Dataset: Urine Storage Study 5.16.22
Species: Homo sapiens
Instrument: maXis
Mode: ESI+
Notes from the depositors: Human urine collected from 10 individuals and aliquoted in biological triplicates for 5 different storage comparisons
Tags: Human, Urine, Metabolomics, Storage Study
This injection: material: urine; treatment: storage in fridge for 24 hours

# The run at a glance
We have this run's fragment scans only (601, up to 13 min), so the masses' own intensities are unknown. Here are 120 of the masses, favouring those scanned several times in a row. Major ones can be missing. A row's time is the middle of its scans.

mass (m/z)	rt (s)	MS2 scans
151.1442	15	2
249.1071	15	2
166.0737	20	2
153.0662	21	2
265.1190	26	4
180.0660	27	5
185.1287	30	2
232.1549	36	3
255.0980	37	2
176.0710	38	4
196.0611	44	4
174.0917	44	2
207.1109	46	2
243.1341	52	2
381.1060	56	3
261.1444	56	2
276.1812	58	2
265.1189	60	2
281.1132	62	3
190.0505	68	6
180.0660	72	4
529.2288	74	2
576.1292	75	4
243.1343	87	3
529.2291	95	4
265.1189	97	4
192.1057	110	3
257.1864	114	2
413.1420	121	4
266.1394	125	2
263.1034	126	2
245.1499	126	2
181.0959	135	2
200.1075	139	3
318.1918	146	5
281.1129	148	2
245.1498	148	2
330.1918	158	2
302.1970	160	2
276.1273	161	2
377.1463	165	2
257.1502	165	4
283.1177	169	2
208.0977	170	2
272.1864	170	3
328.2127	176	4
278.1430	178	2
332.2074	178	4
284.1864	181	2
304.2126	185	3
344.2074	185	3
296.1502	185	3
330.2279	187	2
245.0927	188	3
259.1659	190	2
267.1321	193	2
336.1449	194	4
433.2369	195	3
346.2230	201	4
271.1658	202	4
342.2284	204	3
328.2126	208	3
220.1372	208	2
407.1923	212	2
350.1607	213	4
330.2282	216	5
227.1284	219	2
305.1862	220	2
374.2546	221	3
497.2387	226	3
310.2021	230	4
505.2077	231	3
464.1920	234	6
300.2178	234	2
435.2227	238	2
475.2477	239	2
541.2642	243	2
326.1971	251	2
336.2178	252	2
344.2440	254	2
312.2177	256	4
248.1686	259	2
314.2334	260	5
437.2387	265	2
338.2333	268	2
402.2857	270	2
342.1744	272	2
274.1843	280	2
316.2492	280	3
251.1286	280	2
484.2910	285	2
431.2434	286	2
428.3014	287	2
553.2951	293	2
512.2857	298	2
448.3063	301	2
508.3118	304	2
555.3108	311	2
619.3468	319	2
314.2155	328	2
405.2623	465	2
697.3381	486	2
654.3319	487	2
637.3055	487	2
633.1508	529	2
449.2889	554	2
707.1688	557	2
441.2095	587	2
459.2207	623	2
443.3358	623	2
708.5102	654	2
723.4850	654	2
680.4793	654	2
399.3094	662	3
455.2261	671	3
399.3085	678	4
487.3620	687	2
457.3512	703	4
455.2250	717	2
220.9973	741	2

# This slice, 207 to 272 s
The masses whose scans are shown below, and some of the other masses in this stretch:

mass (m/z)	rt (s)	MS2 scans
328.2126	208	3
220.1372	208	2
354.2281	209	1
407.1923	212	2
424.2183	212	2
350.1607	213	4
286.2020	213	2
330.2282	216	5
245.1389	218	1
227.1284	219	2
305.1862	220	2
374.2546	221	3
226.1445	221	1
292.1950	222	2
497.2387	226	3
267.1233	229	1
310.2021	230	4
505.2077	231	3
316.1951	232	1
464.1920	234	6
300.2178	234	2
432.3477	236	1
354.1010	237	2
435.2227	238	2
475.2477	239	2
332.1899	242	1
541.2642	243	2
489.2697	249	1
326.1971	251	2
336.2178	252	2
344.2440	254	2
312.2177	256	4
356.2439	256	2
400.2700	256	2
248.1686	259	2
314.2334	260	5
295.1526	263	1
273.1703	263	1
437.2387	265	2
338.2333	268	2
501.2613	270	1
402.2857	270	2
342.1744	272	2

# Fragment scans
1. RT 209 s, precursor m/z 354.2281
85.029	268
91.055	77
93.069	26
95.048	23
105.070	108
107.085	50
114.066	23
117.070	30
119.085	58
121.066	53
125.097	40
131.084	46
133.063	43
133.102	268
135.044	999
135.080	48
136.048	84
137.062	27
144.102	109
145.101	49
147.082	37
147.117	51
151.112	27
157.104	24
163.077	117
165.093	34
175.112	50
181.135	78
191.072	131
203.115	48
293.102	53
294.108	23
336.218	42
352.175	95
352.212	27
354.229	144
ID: Ion formula probably C19H32NO5+. (p = 0.69).
Candidates for C19H31NO5 [M+H]+, with the chance of each: CCC=CCC1C(=O)CCC1CC(=O)OC(CC(=O)[O-])C[N+](C)(C)C (in silico) (0.12); not listed (0.88)
Peak formulas, by exact mass: 85.029 = C4H5O2+; 91.055 = C7H7+; 105.070 = C8H9+; 119.085 = C9H11+; 133.102 = C10H13+; 135.044 = C8H7O2+; 135.080 = C9H11O+; 144.102 = C7H14NO2+; 145.101 = C11H13+; 147.117 = C11H15+; 163.077 = C10H11O2+; 175.112 = C12H15O+; 191.072 = C11H11O3+; 336.218 = C19H30NO4+ (H2O lost); 354.229 = precursor

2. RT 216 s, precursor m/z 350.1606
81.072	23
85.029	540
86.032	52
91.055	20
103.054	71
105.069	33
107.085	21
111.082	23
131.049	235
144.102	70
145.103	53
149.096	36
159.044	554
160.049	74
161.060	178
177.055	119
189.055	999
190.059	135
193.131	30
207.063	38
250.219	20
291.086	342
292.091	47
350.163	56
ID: The ion is C18H24NO6+. (p = 0.92).
Peak formulas, by exact mass: 85.029 = C4H5O2+; 103.054 = C8H7+; 131.049 = C9H7O+; 144.102 = C7H14NO2+; 159.044 = C10H7O2+; 161.060 = C10H9O2+; 177.055 = C10H9O3+; 189.055 = C11H9O3+; 291.086 = C15H15O6+ (C3H9N lost); 350.163 = precursor

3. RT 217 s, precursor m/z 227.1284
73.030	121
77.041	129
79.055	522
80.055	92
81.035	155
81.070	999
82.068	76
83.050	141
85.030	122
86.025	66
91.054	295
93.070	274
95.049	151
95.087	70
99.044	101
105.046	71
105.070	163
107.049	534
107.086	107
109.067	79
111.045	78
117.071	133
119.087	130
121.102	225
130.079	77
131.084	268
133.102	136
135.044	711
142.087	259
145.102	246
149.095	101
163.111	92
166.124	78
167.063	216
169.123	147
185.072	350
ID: The ion is C12H19O4+. May be an in-source fragment. (p = 1.00).
Peak formulas, by exact mass: 79.055 = C6H7+; 81.070 = C6H9+; 83.050 = C5H7O+; 91.054 = C7H7+; 93.070 = C7H9+; 95.049 = C6H7O+; 95.087 = C7H11+; 99.044 = C5H7O2+; 105.070 = C8H9+; 107.049 = C7H7O+; 107.086 = C8H11+; 117.071 = C9H9+; 121.102 = C9H13+; 133.102 = C10H13+ (C2H6O4 lost); 145.102 = C11H13+; 163.111 = C11H15O+ (CH2O2 + H2O lost); 169.123 = C10H17O2+ (C2H2O2 lost)

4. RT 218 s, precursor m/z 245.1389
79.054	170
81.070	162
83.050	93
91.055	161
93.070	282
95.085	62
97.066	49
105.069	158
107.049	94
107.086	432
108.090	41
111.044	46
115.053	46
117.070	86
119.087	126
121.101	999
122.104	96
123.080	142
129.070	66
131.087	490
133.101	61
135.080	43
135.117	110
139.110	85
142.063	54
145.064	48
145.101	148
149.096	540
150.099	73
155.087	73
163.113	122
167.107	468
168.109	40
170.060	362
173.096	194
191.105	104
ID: Ion C12H21O5+, likely [M+H]+ of C12H20O5; structure open. (p = 0.97).
Peak formulas, by exact mass: 79.054 = C6H7+; 81.070 = C6H9+; 83.050 = C5H7O+; 91.055 = C7H7+; 93.070 = C7H9+; 95.085 = C7H11+; 97.066 = C6H9O+; 107.049 = C7H7O+; 107.086 = C8H11+; 111.044 = C6H7O2+; 117.070 = C9H9+; 119.087 = C9H11+; 121.101 = C9H13+; 123.080 = C8H11O+; 129.070 = C10H9+; 131.087 = C10H11+; 133.101 = C10H13+; 135.117 = C10H15+; 145.064 = C10H9O+; 145.101 = C11H13+; 149.096 = C10H13O+; 163.113 = C11H15O+; 167.107 = C10H15O2+ (C2H6O3 lost); 173.096 = C12H13O+

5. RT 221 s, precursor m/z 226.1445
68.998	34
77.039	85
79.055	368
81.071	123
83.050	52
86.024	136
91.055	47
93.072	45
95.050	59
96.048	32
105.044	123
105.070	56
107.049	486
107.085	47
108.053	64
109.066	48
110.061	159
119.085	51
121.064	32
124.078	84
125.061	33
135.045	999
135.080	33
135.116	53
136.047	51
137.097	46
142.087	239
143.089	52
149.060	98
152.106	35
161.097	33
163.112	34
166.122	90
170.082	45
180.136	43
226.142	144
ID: The ion is C12H20NO3+. (p = 0.97).
Peak formulas, by exact mass: 77.039 = C6H5+; 79.055 = C6H7+; 81.071 = C6H9+; 83.050 = C5H7O+; 86.024 = C3H4NO2+; 91.055 = C7H7+; 95.050 = C6H7O+; 105.070 = C8H9+; 107.049 = C7H7O+; 107.085 = C8H11+; 109.066 = C7H9O+; 119.085 = C9H11+; 137.097 = C9H13O+ (C3H7NO2 lost); 142.087 = C7H12NO2+ (C5H8O lost); 149.060 = C9H9O2+; 166.122 = C10H16NO+ (C2H4O2 lost); 170.082 = C8H12NO3+ (C4H8 lost); 226.142 = precursor

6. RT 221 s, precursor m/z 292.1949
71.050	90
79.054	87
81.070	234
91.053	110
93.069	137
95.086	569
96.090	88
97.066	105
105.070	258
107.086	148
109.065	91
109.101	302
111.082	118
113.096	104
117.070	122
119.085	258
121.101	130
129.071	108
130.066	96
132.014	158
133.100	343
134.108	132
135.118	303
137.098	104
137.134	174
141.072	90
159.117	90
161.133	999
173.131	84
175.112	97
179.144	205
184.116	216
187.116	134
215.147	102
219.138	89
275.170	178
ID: Small ions: 81.070 C6H9+, 79.054 C6H7+.

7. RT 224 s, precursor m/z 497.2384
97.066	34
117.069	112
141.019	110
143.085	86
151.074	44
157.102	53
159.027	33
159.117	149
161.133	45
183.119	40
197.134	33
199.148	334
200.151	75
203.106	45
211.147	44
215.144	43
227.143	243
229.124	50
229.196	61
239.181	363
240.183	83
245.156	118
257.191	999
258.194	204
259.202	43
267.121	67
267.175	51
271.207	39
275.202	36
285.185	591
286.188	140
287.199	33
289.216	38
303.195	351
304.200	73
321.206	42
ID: Ion C25H37O10+, likely [M+H]+ of C25H36O10; structure open. (p = 0.87).
Peak formulas, by exact mass: 117.069 = C9H9+; 141.019 = C6H5O4+; 143.085 = C11H11+; 157.102 = C12H13+; 159.117 = C12H15+; 161.133 = C12H17+; 215.144 = C15H19O+; 227.143 = C16H19O+; 229.196 = C17H25+; 239.181 = C18H23+; 257.191 = C18H25O+; 267.175 = C19H23O+; 303.195 = C19H27O3+; 321.206 = C19H29O4+

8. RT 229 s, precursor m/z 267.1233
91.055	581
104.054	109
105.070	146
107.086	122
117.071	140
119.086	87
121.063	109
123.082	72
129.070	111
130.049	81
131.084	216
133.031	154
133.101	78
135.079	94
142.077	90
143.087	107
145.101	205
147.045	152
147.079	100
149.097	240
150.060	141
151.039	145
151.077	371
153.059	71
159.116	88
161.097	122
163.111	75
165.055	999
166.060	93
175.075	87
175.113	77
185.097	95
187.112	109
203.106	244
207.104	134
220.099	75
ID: Ion C14H19O5+, likely [M+H]+ of C14H18O5; structure open. (p = 0.87).
Peak formulas, by exact mass: 91.055 = C7H7+; 105.070 = C8H9+; 107.086 = C8H11+; 117.071 = C9H9+; 119.086 = C9H11+; 129.070 = C10H9+; 133.101 = C10H13+; 143.087 = C11H11+; 145.101 = C11H13+; 147.045 = C9H7O2+; 149.097 = C10H13O+; 151.039 = C8H7O3+; 161.097 = C11H13O+; 163.111 = C11H15O+; 165.055 = C9H9O3+; 175.113 = C12H15O+ (C2H4O4 lost); 185.097 = C13H13O+; 187.112 = C13H15O+ (CH4O4 lost); 203.106 = C13H15O2+ (CH2O2 + H2O lost)

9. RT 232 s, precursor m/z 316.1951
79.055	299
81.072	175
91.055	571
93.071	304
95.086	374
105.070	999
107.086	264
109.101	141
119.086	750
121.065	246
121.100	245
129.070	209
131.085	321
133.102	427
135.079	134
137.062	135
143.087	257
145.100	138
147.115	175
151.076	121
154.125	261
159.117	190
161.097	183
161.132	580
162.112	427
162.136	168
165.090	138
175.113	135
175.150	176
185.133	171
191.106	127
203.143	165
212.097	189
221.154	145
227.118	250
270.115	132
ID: Small ions: 107.086 C8H11+, 105.070 C8H9+, 95.086 C7H11+, 93.071 C7H9+, 91.055 C7H7+.

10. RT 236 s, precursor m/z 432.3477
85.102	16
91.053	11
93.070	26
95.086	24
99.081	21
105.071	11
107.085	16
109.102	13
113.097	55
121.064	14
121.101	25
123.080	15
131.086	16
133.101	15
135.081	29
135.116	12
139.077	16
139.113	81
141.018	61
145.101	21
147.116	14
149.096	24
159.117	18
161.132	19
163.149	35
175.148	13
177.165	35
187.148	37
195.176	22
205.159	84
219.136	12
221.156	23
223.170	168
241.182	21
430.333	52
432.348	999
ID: Ion C27H46NO3+, likely [M+H]+ of C27H45NO3; structure open. (p = 0.80).
Peak formulas, by exact mass: 85.102 = C6H13+; 93.070 = C7H9+; 95.086 = C7H11+; 99.081 = C6H11O+; 105.071 = C8H9+; 107.085 = C8H11+; 109.102 = C8H13+; 113.097 = C7H13O+; 121.064 = C8H9O+; 121.101 = C9H13+; 131.086 = C10H11+; 133.101 = C10H13+; 135.081 = C9H11O+; 135.116 = C10H15+; 139.113 = C9H15O+; 145.101 = C11H13+; 149.096 = C10H13O+; 159.117 = C12H15+; 161.132 = C12H17+; 163.149 = C12H19+; 175.148 = C13H19+; 177.165 = C13H21+; 187.148 = C14H19+; 195.176 = C13H23O+; 205.159 = C14H21O+; 223.170 = C14H23O2+; 241.182 = C17H23N+•; 432.348 = precursor

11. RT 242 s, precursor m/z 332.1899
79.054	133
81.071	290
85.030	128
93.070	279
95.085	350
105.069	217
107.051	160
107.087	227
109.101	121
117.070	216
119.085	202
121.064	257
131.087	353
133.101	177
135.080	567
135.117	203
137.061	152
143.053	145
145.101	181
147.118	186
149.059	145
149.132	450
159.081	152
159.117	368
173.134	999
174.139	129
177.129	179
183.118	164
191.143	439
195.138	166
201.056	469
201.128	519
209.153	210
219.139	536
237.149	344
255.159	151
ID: Ion formula probably C16H30NO4S+. A better scan would help confirm this. (p = 0.89).
Peak formulas, by exact mass: 79.054 = C6H7+; 81.071 = C6H9+; 93.070 = C7H9+; 105.069 = C8H9+; 109.101 = C8H13+; 117.070 = C9H9+; 119.085 = C9H11+; 131.087 = C10H11+; 133.101 = C10H13+; 135.117 = C10H15+; 143.053 = C7H11OS+; 145.101 = C11H13+; 147.118 = C11H15+; 149.132 = C11H17+; 159.081 = C11H11O+; 159.117 = C12H15+; 173.134 = C13H17+; 177.129 = C12H17O+; 183.118 = C14H15+; 195.138 = C12H19O2+; 201.128 = C14H17O+; 209.153 = C13H21O2+; 219.139 = C14H19O2+; 237.149 = C14H21O3+; 255.159 = C14H23O4+ (C2H7NS lost)

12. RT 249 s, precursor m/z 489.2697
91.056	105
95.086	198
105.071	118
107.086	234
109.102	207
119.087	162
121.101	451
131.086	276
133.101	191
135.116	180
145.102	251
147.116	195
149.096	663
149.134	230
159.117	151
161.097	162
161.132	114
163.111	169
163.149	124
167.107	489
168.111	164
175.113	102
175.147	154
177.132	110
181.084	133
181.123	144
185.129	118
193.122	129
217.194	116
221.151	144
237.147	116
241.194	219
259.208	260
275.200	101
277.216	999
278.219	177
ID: Small ions: 167.107 C10H15O2+, 163.149 C12H19+, 159.117 C12H15+, 131.086 C10H11+, 121.101 C9H13+, 109.102 C8H13+, 107.086 C8H11+, 95.086 C7H11+.

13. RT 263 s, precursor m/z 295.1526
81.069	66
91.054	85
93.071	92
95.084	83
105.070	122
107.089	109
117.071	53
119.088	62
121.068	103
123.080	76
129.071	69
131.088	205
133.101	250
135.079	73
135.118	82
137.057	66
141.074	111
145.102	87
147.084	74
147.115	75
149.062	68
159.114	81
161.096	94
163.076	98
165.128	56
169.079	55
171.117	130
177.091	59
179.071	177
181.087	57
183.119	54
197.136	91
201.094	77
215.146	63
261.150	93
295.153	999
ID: The ion is C14H24NaO5+. Another ion of the same compound would help confirm this.

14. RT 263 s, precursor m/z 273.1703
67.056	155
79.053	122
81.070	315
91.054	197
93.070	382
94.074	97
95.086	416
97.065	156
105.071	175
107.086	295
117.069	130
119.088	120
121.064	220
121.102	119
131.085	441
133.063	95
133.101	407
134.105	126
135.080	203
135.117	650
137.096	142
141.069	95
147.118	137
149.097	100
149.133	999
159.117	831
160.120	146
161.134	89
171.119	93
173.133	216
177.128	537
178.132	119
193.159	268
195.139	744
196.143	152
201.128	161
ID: Ion C14H25O5+, likely [M+H]+ of C14H24O5; structure open. (p = 0.83).
Candidates for C14H24O5 [M+H]+, with the chance of each: 8-[5-(carboxymethyl)oxolan-2-yl]octanoic acid, O=C(O)CCCCCCCC1CCC(CC(=O)O)O1 (0.34); not listed (0.66)
Peak formulas, by exact mass: 81.070 = C6H9+; 91.054 = C7H7+; 93.070 = C7H9+; 95.086 = C7H11+; 97.065 = C6H9O+; 105.071 = C8H9+; 107.086 = C8H11+; 117.069 = C9H9+; 121.102 = C9H13+; 131.085 = C10H11+; 133.101 = C10H13+; 135.080 = C9H11O+; 135.117 = C10H15+; 137.096 = C9H13O+; 141.069 = C11H9+; 147.118 = C11H15+; 149.097 = C10H13O+; 149.133 = C11H17+; 159.117 = C12H15+; 173.133 = C13H17+; 177.128 = C12H17O+; 193.159 = C13H21O+ (CH4O4 lost); 195.139 = C12H19O2+ (C2H6O3 lost); 201.128 = C14H17O+

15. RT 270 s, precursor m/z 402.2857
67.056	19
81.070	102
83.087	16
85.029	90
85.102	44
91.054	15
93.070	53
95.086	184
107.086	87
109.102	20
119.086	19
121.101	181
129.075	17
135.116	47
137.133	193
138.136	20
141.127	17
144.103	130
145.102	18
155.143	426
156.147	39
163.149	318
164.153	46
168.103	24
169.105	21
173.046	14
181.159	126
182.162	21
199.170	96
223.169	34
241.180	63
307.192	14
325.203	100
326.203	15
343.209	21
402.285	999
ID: Ion C21H40NO6+, likely [M+H]+ of C21H39NO6; structure open. (p = 0.90).
Peak formulas, by exact mass: 81.070 = C6H9+; 85.029 = C4H5O2+; 85.102 = C6H13+; 93.070 = C7H9+; 95.086 = C7H11+; 107.086 = C8H11+; 109.102 = C8H13+; 119.086 = C9H11+; 121.101 = C9H13+; 135.116 = C10H15+; 137.133 = C10H17+; 144.103 = C7H14NO2+; 145.102 = C11H13+; 155.143 = C10H19O+; 163.149 = C12H19+; 168.103 = C9H14NO2+; 181.159 = C12H21O+; 199.170 = C12H23O2+; 223.169 = C14H23O2+; 241.180 = C14H25O3+; 402.285 = precursor

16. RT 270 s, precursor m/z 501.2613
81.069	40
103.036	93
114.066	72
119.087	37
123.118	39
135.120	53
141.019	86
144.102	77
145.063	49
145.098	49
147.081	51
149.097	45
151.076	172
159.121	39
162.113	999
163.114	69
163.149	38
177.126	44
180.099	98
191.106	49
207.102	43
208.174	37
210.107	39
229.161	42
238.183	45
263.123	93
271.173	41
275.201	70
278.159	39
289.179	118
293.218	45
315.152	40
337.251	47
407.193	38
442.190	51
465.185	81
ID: Small ions: 162.113 C7H16NO3+, 151.076 C9H11O2+, 144.102 C7H14NO2+, 141.019 C6H5O4+, 114.066 C4H8N3O+.

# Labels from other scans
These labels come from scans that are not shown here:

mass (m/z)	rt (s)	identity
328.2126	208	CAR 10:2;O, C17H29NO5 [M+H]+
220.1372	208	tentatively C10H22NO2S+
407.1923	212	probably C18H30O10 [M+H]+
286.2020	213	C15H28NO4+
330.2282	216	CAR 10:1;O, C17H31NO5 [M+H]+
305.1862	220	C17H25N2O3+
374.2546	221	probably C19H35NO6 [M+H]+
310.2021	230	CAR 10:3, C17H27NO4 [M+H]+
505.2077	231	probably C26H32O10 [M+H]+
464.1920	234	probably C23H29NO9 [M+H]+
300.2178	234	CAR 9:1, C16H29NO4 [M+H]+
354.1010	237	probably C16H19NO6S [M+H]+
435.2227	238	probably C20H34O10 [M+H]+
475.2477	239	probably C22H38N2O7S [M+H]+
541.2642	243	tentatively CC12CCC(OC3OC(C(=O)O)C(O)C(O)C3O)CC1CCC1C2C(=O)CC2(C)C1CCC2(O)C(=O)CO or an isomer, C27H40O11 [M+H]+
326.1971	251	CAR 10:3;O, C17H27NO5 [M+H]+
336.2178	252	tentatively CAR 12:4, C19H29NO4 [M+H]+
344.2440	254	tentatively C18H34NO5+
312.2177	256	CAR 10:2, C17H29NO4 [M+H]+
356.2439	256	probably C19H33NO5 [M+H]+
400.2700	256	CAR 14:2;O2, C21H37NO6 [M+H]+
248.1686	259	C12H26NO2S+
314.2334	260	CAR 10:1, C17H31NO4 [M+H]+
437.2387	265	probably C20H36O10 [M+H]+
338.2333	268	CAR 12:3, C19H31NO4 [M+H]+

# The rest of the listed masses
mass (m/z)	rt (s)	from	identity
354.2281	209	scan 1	tentatively C19H32NO5+
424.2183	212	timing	probably [M+NH4]+ of the molecule that gives 407.1923 (C18H30O10)
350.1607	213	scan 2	C18H24NO6+
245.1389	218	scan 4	probably C12H20O5 [M+H]+
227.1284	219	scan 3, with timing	probably [M+H-H2O]+ of the molecule that gives 245.1389 (C12H20O5)
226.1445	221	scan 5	C12H20NO3+
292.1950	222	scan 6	not assigned
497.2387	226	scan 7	probably C25H36O10 [M+H]+
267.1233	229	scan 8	probably C14H18O5 [M+H]+
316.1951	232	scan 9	not assigned
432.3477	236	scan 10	probably C27H45NO3 [M+H]+
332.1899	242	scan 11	tentatively C16H30NO4S+
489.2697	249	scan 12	not assigned
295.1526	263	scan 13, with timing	probably [M+Na]+ of the molecule that gives 273.1703 (C14H24O5)
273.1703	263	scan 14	probably C14H24O5 [M+H]+
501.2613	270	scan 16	not assigned
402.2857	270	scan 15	probably C21H39NO6 [M+H]+
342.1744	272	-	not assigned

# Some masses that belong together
- At 212 s, 2 masses probably come from one molecule, C18H30O10: 407.1923 [M+H]+ and 424.2183 [M+NH4]+.
- At 218 s, 2 masses probably come from one molecule, C12H20O5: 245.1389 [M+H]+ and 227.1284 [M+H-H2O]+.
- At 263 s, 2 masses probably come from one molecule, C14H24O5: 273.1703 [M+H]+ and 295.1526 [M+Na]+.